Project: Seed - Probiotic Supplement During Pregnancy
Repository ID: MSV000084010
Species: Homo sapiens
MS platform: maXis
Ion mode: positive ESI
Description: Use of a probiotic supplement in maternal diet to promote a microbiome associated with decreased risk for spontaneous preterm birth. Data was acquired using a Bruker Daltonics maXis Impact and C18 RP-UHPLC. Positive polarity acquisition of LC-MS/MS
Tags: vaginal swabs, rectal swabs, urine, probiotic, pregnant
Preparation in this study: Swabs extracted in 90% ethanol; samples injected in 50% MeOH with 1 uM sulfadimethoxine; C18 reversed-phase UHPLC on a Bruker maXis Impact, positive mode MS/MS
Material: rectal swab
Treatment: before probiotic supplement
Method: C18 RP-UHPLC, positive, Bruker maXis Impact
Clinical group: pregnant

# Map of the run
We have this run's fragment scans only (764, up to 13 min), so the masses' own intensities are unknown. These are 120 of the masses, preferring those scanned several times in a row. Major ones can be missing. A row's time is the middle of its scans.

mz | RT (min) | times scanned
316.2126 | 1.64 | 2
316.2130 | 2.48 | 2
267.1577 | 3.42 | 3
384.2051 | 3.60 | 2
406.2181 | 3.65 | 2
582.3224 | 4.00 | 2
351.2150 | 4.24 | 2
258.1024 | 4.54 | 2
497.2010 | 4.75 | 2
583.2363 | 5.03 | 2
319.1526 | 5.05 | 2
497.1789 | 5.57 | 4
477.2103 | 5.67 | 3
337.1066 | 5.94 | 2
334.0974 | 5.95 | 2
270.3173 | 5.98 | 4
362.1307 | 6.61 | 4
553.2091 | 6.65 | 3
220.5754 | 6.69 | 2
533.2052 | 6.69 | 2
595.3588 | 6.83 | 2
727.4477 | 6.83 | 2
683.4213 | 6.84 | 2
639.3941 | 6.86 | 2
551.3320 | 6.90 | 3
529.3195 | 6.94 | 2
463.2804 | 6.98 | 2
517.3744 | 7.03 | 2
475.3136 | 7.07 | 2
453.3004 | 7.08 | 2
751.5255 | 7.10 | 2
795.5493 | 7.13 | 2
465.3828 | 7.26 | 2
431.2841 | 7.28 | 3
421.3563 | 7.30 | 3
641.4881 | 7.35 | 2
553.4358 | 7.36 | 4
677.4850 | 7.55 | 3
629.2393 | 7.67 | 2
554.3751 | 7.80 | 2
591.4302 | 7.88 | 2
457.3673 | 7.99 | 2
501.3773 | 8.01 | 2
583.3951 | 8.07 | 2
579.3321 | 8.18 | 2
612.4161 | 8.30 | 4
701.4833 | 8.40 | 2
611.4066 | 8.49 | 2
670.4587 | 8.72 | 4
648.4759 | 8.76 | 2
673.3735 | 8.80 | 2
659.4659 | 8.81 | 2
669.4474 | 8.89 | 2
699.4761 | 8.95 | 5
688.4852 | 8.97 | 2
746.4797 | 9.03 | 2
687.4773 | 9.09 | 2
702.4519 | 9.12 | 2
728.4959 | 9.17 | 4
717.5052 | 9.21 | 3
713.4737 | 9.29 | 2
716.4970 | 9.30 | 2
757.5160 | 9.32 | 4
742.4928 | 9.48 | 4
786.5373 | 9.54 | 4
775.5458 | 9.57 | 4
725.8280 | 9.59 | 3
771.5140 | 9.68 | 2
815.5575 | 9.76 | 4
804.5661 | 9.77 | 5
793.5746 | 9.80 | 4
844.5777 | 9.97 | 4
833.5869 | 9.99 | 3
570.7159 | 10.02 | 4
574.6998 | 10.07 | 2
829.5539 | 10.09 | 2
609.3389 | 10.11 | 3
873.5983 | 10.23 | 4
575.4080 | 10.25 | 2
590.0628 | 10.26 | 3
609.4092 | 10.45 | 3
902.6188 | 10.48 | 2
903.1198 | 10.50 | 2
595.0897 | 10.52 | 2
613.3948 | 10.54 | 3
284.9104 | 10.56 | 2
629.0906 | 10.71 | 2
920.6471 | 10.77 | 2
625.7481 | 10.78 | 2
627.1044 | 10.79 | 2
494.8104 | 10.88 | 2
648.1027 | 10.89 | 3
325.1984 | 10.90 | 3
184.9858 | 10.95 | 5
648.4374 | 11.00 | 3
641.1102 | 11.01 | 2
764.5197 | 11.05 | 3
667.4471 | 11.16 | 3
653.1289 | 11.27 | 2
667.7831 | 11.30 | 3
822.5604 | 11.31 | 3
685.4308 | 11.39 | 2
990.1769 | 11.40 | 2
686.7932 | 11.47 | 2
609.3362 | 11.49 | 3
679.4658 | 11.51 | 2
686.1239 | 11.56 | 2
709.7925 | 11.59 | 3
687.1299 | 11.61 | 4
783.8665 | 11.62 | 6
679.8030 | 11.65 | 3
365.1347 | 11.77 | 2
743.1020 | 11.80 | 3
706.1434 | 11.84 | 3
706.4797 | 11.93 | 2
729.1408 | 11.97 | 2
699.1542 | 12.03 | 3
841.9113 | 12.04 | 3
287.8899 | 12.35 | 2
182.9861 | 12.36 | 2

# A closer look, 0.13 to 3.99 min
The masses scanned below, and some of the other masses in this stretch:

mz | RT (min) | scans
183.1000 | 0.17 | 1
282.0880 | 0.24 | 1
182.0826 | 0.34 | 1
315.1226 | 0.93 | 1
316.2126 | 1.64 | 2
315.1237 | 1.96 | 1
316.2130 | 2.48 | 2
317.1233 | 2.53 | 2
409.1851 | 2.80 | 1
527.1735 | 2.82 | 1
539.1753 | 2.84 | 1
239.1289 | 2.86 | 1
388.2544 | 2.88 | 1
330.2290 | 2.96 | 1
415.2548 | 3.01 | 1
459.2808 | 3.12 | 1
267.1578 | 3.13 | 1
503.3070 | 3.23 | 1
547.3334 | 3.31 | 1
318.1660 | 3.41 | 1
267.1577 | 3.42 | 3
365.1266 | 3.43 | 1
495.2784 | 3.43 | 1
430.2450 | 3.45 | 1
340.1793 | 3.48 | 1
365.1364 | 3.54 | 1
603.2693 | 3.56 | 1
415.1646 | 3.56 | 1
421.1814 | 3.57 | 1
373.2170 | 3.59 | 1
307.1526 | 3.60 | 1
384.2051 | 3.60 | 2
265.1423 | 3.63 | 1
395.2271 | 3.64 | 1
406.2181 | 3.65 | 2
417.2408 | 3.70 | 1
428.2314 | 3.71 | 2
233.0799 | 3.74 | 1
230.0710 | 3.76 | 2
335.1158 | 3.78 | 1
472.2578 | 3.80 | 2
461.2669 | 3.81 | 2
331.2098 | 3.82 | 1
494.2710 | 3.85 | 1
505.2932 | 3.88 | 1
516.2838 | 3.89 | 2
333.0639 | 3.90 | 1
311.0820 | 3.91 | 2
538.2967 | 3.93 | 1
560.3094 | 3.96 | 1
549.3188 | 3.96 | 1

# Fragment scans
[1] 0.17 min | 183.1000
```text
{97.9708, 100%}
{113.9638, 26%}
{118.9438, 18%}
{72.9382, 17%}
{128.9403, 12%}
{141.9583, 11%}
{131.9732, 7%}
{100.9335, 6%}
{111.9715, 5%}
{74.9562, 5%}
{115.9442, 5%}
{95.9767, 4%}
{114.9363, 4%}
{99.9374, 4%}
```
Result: Likely inorganic or metal-containing ion. Confidence 0.80.

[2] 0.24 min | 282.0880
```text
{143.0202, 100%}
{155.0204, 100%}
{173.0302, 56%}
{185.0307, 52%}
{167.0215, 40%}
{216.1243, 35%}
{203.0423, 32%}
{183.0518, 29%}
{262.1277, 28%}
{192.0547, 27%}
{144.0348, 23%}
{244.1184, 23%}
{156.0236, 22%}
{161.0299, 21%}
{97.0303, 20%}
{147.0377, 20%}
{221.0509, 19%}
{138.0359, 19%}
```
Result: Small ions: 97.0303 C5H5O2+.

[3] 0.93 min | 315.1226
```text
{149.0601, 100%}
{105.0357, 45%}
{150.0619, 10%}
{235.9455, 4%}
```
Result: Likely Diethylene glycol dibenzoate, O=C(OCCOCCOC(=O)c1ccccc1)c1ccccc1 (C18H18O5, [M+H]+). This scan alone may not settle the call. Confidence 0.83.
Fragment ions:
149.0601 C9H9O2+ (piece *CCOC(=O)c1ccccc1)
Candidates for C18H18O5 [M+H]+, with the chance of each:
Diethylene glycol dibenzoate, O=C(OCCOCCOC(=O)c1ccccc1)c1ccccc1, p=83%
other, p=17%

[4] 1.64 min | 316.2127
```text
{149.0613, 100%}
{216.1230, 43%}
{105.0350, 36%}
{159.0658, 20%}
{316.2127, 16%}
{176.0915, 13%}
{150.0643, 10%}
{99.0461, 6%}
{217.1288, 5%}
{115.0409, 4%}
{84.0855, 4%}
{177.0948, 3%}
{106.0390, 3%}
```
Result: [M+H]+ of C16H29NO5; a weak lead is COC(=O)CCC(=O)OCCN1C(C)(C)CC(O)CC1(C)C or something close to it. Confidence 0.52.
Fragment ions:
99.0461 C5H7O2+
105.0350 C7H5O+
115.0409 C5H7O3+
149.0613 C9H9O2+
159.0658 C7H11O4+
176.0915 C7H14NO4+
216.1230 C10H18NO4+
316.2127 C16H30NO5+ (precursor)
Candidates for C16H29NO5 [M+H]+, with the chance of each:
COC(=O)CCC(=O)OCCN1C(C)(C)CC(O)CC1(C)C, p=41%
C=C(CC(=O)OC)OOCCN1C(C)(C)CC(O)CC1(C)C, p=7%
COC(=O)CCC(=O)OCCN1C(C)(C)CCC(O)C1(C)C, p=5%
other, p=47%

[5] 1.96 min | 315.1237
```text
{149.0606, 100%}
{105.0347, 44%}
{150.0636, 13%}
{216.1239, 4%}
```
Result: Tentatively Diethylene glycol dibenzoate, O=C(OCCOCCOC(=O)c1ccccc1)c1ccccc1 (C18H18O5, [M+H]+). Confidence 0.69.
Fragment ions:
105.0347 C7H5O+
149.0606 C9H9O2+
Candidates for C18H18O5 [M+H]+, with the chance of each:
Diethylene glycol dibenzoate, O=C(OCCOCCOC(=O)c1ccccc1)c1ccccc1, p=69%
other, p=31%

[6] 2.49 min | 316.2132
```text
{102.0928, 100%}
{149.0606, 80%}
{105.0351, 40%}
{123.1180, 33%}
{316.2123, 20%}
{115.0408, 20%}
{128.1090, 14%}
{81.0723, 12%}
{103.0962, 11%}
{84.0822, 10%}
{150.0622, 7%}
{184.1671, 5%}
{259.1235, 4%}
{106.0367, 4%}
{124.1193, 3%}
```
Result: Ion C16H30NO5+, likely [M+H]+ of C16H29NO5; structure open. Confidence 0.89. Class: Fatty Acyls.
Fragment ions:
84.0822 C5H10N+
102.0928 C5H12NO+
105.0351 C7H5O+
115.0408 C5H7O3+
123.1180 C9H15+
128.1090 C7H14NO+
149.0606 C9H9O2+
316.2123 C16H30NO5+ (precursor)
Candidates for C16H29NO5 [M+H]+, with the chance of each:
COC(=O)CCC(=O)OCCN1C(C)(C)CC(O)CC1(C)C, p=21%
COC(=O)CCC(=O)OC1CC(C)(C)N(CCO)C(C)(C)C1 (in silico), p=6%
other, p=73%

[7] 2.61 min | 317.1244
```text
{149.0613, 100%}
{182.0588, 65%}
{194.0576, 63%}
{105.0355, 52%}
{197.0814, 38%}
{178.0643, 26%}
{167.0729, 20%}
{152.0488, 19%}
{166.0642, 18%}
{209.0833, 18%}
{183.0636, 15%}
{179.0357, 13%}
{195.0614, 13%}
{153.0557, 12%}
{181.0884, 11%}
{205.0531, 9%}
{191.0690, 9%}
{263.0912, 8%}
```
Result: Ion C14H21O8+, likely [M+H]+ of C14H20O8; structure open. This scan alone may not settle the call. Confidence 0.77.
Fragment ions:
105.0355 C7H5O+
149.0613 C9H9O2+
153.0557 C8H9O3+
191.0690 C11H11O3+
197.0814 C10H13O4+
209.0833 C11H13O4+
263.0912 C14H15O5+ (3 H2O lost)

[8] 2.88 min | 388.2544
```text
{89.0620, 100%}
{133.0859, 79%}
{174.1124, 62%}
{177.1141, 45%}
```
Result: Tentative composition C16H38NO9+. Confidence 0.67.
Fragment ions:
133.0859 C6H13O3+
174.1124 C8H16NO3+
177.1141 C8H17O4+

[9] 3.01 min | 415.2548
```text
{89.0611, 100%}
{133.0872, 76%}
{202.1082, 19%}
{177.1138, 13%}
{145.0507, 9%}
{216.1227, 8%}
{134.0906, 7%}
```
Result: Likely Nonaethylene glycol, OCCOCCOCCOCCOCCOCCOCCOCCOCCO (C18H38O10, [M+H]+). Confidence 0.83. Class: Organooxygen compounds.
Fragment ions:
89.0611 C4H9O2+ (piece *CCOCCO)
133.0872 C6H13O3+ (piece *CCOCCOCCO)
145.0507 C6H9O4+
177.1138 C8H17O4+ (piece *CCOCCOCCOCCO)
Candidates for C18H38O10 [M+H]+, with the chance of each:
Nonaethylene glycol, OCCOCCOCCOCCOCCOCCOCCOCCOCCO, p=83%
other, p=17%

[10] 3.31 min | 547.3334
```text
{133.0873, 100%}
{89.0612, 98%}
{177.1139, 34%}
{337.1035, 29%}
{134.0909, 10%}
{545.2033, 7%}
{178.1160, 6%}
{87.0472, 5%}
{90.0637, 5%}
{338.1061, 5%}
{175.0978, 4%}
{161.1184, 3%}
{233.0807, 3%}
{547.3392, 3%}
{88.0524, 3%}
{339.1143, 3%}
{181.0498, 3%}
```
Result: Likely dodecaethylene glycol, OCCOCCOCCOCCOCCOCCOCCOCCOCCOCCOCCOCCO (C24H50O13, [M+H]+). Confidence 0.78.
Fragment ions:
89.0612 C4H9O2+ (piece *CCOCCO)
133.0873 C6H13O3+ (piece *CCOCCOCCO)
175.0978 C8H15O4+
177.1139 C8H17O4+ (piece *CCOCCOCCOCCO)
547.3392 C24H51O13+ (precursor)
Candidates for C24H50O13 [M+H]+, with the chance of each:
dodecaethylene glycol, OCCOCCOCCOCCOCCOCCOCCOCCOCCOCCOCCOCCO, p=78%
other, p=22%

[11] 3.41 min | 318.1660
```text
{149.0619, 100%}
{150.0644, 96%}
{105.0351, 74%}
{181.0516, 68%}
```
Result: Tentative composition C13H24N3O6+. This spectrum alone may not be enough to confirm it. Confidence 0.61.
Fragment ions:
105.0351 C7H5O+
149.0619 C9H9O2+
Candidates for C13H23N3O6 [M+H]+, with the chance of each:
Ile-Asp-Ala, CCC(C)C(N)C(=O)NC(CC(=O)O)C(=O)NC(C)C(=O)O, p=16%
Leu-Asp-Ala, CC(C)CC(N)C(=O)NC(CC(=O)O)C(=O)NC(C)C(=O)O, p=6%
other, p=78%

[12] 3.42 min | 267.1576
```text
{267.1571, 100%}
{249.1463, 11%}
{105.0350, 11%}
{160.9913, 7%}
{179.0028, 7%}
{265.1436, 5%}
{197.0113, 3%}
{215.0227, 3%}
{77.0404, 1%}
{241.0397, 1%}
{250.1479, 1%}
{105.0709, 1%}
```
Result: Ion C13H24NaO4+, likely [M+Na]+ of C13H24O4; structure open.

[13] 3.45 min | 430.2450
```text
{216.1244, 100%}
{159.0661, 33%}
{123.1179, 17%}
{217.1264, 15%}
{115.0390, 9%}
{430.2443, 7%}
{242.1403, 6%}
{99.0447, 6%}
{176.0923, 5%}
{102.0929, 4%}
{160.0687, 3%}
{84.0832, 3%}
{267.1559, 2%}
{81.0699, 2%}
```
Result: Likely COC(=O)CCC(=O)OCCN1C(C)(C)CC(OC(=O)CCC(=O)OC)CC1(C)C (C21H35NO8, [M+H]+). Confidence 0.78. Class: Carboxylic acids and derivatives.
Fragment ions:
99.0447 C5H7O2+
115.0390 C5H7O3+ (piece *C(=O)CCC(=O)OC)
123.1179 C9H15+
159.0661 C7H11O4+ (piece *CCOC(=O)CCC(=O)OC)
176.0923 C7H14NO4+
216.1244 C10H18NO4+
242.1403 C12H20NO4+
430.2443 C21H36NO8+ (precursor)
Candidates for C21H35NO8 [M+H]+, with the chance of each:
COC(=O)CCC(=O)OCCN1C(C)(C)CC(OC(=O)CCC(=O)OC)CC1(C)C, p=78%
other, p=22%

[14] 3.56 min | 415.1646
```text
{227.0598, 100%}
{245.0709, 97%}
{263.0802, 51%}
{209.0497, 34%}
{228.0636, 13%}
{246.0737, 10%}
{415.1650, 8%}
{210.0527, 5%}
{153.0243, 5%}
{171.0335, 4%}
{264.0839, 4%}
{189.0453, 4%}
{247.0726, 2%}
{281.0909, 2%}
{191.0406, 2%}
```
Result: Reads as calcium adduct ion (CaC18H31O8+). This scan alone may not settle the call. Confidence 0.68.

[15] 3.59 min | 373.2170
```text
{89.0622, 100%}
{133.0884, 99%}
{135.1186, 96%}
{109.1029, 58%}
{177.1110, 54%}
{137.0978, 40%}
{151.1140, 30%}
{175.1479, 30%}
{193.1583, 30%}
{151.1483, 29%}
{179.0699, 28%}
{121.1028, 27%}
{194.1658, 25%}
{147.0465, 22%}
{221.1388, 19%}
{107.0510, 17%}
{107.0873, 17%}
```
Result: Small ions: 135.1186 C10H15+, 121.1028 C9H13+, 109.1029 C8H13+, 107.0873 C8H11+.

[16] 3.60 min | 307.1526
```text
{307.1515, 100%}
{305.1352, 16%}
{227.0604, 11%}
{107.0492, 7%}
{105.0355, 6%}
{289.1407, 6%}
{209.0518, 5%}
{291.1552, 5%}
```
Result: Tentative composition C15H24NaO5+.

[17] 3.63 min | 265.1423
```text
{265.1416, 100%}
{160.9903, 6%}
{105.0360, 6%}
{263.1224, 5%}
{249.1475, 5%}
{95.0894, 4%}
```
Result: Tentative composition C15H21O4+. This scan alone may not settle the call.

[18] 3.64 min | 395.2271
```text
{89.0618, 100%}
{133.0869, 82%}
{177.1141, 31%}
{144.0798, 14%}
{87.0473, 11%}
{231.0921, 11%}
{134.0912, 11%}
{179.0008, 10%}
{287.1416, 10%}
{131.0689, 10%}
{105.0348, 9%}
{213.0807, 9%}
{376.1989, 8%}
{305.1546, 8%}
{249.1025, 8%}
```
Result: Reads as magnesium adduct ion (MgC18H33N3O5+). Confidence 0.52.

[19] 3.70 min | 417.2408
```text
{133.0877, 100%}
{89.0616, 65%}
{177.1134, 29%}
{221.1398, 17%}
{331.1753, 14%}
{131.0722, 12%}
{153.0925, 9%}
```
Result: Small ions: 89.0616 C4H9O2+. Often a marker: 89.0616 (polyethylene glycol unit); isomers are possible. Ranked ion formulas (unconfirmed): C23H33N2O5+ 0.11.

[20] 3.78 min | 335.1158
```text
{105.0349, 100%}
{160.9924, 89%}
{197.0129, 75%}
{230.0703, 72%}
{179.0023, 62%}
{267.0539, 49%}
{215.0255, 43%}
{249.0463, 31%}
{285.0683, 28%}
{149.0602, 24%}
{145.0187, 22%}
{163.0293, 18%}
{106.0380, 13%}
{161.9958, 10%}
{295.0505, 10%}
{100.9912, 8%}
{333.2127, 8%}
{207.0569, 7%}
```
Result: Likely metal adduct ion. Confidence 0.66.

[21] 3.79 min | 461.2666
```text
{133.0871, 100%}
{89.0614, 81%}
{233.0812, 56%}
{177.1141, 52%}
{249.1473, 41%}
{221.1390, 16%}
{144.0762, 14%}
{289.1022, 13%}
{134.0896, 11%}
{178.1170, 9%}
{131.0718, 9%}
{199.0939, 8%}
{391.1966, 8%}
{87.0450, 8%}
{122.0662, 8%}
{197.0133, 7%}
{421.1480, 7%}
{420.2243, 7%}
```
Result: Small ions: 89.0614 C4H9O2+, 87.0450 C4H7O2+. Often a marker: 89.0614 (polyethylene glycol unit); isomers are possible.

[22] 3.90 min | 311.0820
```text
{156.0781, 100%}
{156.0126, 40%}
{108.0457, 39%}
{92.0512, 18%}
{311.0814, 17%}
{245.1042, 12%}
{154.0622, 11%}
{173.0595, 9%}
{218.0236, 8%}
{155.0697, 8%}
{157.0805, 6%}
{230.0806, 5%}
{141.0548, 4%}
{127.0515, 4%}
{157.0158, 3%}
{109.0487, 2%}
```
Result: Likely Sulfadimethoxine, COc1cc(NS(=O)(=O)c2ccc(N)cc2)nc(OC)n1 (C12H14N4O4S, [M+H]+). Confidence 0.79. Class: Benzene and substituted derivatives.
Fragment ions:
108.0457 C6H6NO+
154.0622 C6H8N3O2+ (piece *Nc1cc(OC)nc(OC)n1)
155.0697 C8H11O3+
156.0126 C6H6NO2S+ (piece *S(=O)(=O)c1ccc(N)cc1)
156.0781 C6H10N3O2+ (piece *Nc1cc(OC)nc(OC)n1)
218.0236 C6H8N3O4S+ (piece *S(=O)(=O)Nc1cc(OC)nc(OC)n1)
245.1042 C12H13N4O2+ (H2O2S lost)
311.0814 C12H15N4O4S+ (precursor)
Candidates for C12H14N4O4S [M+H]+, with the chance of each:
Sulfadimethoxine, COc1cc(NS(=O)(=O)c2ccc(N)cc2)nc(OC)n1, p=79%
sulphamoprine, COc1cc(OC)nc(NS(=O)(=O)c2ccc(N)cc2)n1, p=9%
Sulfadoxine, COc1ncnc(NS(=O)(=O)c2ccc(N)cc2)c1OC, p=5%
other, p=7%

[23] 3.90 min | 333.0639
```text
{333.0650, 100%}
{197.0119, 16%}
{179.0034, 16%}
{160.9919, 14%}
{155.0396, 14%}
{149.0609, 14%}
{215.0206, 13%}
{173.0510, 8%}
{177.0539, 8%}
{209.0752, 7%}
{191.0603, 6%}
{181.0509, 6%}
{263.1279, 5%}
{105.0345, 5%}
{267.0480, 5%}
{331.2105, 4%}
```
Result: Elutes with scan 22, and together they fit one molecule, C12H14N4O4S, as [M+H]+ there and [M+Na]+ here. Likely Sulfadimethoxine, COc1cc(NS(=O)(=O)c2ccc(N)cc2)nc(OC)n1 (C12H14N4O4S, [M+Na]+). This ion alone may not settle the call. Confidence 0.74.
Fragment ions:
105.0345 C7H5O+
149.0609 C9H9O2+
155.0396 C5H7N4S+
209.0752 C10H13N2OS+
333.0650 C12H14N4NaO4S+ (precursor)

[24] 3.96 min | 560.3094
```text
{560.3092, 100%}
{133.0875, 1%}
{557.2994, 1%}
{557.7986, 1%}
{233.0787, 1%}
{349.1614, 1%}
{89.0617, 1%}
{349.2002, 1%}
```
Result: Ion C27H46NO11+, likely [M+NH4]+ of C27H42O11; structure open. This scan alone may not settle the call. Confidence 0.77.
Fragment ions:
89.0617 C4H9O2+
133.0875 C6H13O3+
233.0787 C13H13O4+
349.2002 C20H29O5+
560.3092 C27H46NO11+ (precursor)
Candidates for C27H42O11 [M+NH4]+, with the chance of each:
CC12CCC(OC3OC(C(=O)O)C(O)C(O)C3O)CC1CCC1C2C(O)CC2(C)C1CCC2(O)C(=O)CO, p=9%
Cortolone-3-glucuronide, CC12CC(OC3OC(C(=O)O)C(O)C(O)C3O)CCC1CCC1C2C(=O)CC2(C)C1CCC2(O)C(O)CO, p=7%
other, p=84%

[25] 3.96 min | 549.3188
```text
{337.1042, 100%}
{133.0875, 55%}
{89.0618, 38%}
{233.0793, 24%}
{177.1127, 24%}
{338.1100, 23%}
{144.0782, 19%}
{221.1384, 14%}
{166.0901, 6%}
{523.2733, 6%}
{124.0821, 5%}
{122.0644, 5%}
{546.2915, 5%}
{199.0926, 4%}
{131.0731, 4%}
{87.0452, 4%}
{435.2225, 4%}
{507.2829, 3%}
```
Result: Tentative composition C23H49O14+. This scan alone may not settle the call. Some main peaks are unassigned, so the spectrum may be mixed.

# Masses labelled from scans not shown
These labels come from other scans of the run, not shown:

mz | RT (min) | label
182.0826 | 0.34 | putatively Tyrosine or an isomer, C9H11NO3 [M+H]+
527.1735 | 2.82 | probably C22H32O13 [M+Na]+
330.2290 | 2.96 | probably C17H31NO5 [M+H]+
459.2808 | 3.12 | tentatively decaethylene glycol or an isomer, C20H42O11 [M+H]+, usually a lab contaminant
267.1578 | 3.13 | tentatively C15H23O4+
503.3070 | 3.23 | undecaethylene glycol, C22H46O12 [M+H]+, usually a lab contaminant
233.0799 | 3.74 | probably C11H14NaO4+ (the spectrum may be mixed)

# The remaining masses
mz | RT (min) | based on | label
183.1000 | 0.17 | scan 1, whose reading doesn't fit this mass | unassigned
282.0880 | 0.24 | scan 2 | unassigned
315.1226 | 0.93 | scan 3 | likely Diethylene glycol dibenzoate, C18H18O5 [M+H]+, usually a lab contaminant
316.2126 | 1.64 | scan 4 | tentatively COC(=O)CCC(=O)OCCN1C(C)(C)CC(O)CC1(C)C or an isomer, C16H29NO5 [M+H]+, usually a lab contaminant
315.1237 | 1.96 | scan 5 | tentatively Diethylene glycol dibenzoate, C18H18O5 [M+H]+, usually a lab contaminant
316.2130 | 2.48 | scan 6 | probably C16H29NO5 [M+H]+
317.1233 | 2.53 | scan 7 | probably C14H20O8 [M+H]+
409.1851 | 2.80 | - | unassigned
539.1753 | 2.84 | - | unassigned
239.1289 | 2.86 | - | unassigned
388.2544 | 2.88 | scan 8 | tentatively C16H38NO9+
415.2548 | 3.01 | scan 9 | likely Nonaethylene glycol, C18H38O10 [M+H]+, usually a lab contaminant
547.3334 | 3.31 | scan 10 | likely dodecaethylene glycol, C24H50O13 [M+H]+, usually a lab contaminant
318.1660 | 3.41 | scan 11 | tentatively C13H24N3O6+
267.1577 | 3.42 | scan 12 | probably C13H24O4 [M+Na]+
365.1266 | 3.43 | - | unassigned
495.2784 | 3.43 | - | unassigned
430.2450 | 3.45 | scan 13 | likely COC(=O)CCC(=O)OCCN1C(C)(C)CC(OC(=O)CCC(=O)OC)CC1(C)C, C21H35NO8 [M+H]+, usually a lab contaminant
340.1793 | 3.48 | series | probably an ethoxylated polymer, in a series 44.026 Da apart in neutral mass
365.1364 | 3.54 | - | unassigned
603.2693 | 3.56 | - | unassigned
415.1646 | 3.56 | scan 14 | probably a calcium adduct ion
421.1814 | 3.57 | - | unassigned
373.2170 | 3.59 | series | probably an ethoxylated polymer, in a series 44.026 Da apart in neutral mass
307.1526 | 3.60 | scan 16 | tentatively C15H24NaO5+
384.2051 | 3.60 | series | probably an ethoxylated polymer, in a series 44.026 Da apart in neutral mass
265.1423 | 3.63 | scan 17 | tentatively C15H21O4+
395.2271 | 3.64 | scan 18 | probably a magnesium adduct ion
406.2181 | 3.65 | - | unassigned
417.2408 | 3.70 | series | probably an ethoxylated polymer, in a series 44.026 Da apart in neutral mass
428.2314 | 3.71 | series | probably an ethoxylated polymer, in a series 44.026 Da apart in neutral mass
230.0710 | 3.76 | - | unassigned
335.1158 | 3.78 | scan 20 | probably a metal adduct ion
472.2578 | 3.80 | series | probably an ethoxylated polymer, in a series 44.026 Da apart in neutral mass
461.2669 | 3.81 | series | probably an ethoxylated polymer, in a series 44.026 Da apart in neutral mass
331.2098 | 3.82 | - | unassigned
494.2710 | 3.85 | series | probably an ethoxylated polymer, in a series 44.026 Da apart in neutral mass
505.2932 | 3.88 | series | probably an ethoxylated polymer, in a series 44.026 Da apart in neutral mass
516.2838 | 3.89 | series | probably an ethoxylated polymer, in a series 44.026 Da apart in neutral mass
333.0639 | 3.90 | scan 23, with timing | probably [M+Na]+ of the molecule that gives 311.0820 (likely Sulfadimethoxine), often an added standard
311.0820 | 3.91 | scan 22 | likely Sulfadimethoxine, C12H14N4O4S [M+H]+, often an added standard
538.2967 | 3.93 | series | probably an ethoxylated polymer, in a series 44.026 Da apart in neutral mass
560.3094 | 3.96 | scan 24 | probably C27H42O11 [M+NH4]+, in a PEG-type series, so probably a contaminant
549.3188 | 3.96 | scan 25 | tentatively C23H49O14+ (the spectrum may be mixed), in a PEG-type series, so probably a contaminant

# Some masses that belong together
- At 3.91 min, 2 masses probably come from one molecule, likely Sulfadimethoxine (C12H14N4O4S), often an added standard: 311.0820 [M+H]+ and 333.0639 [M+Na]+.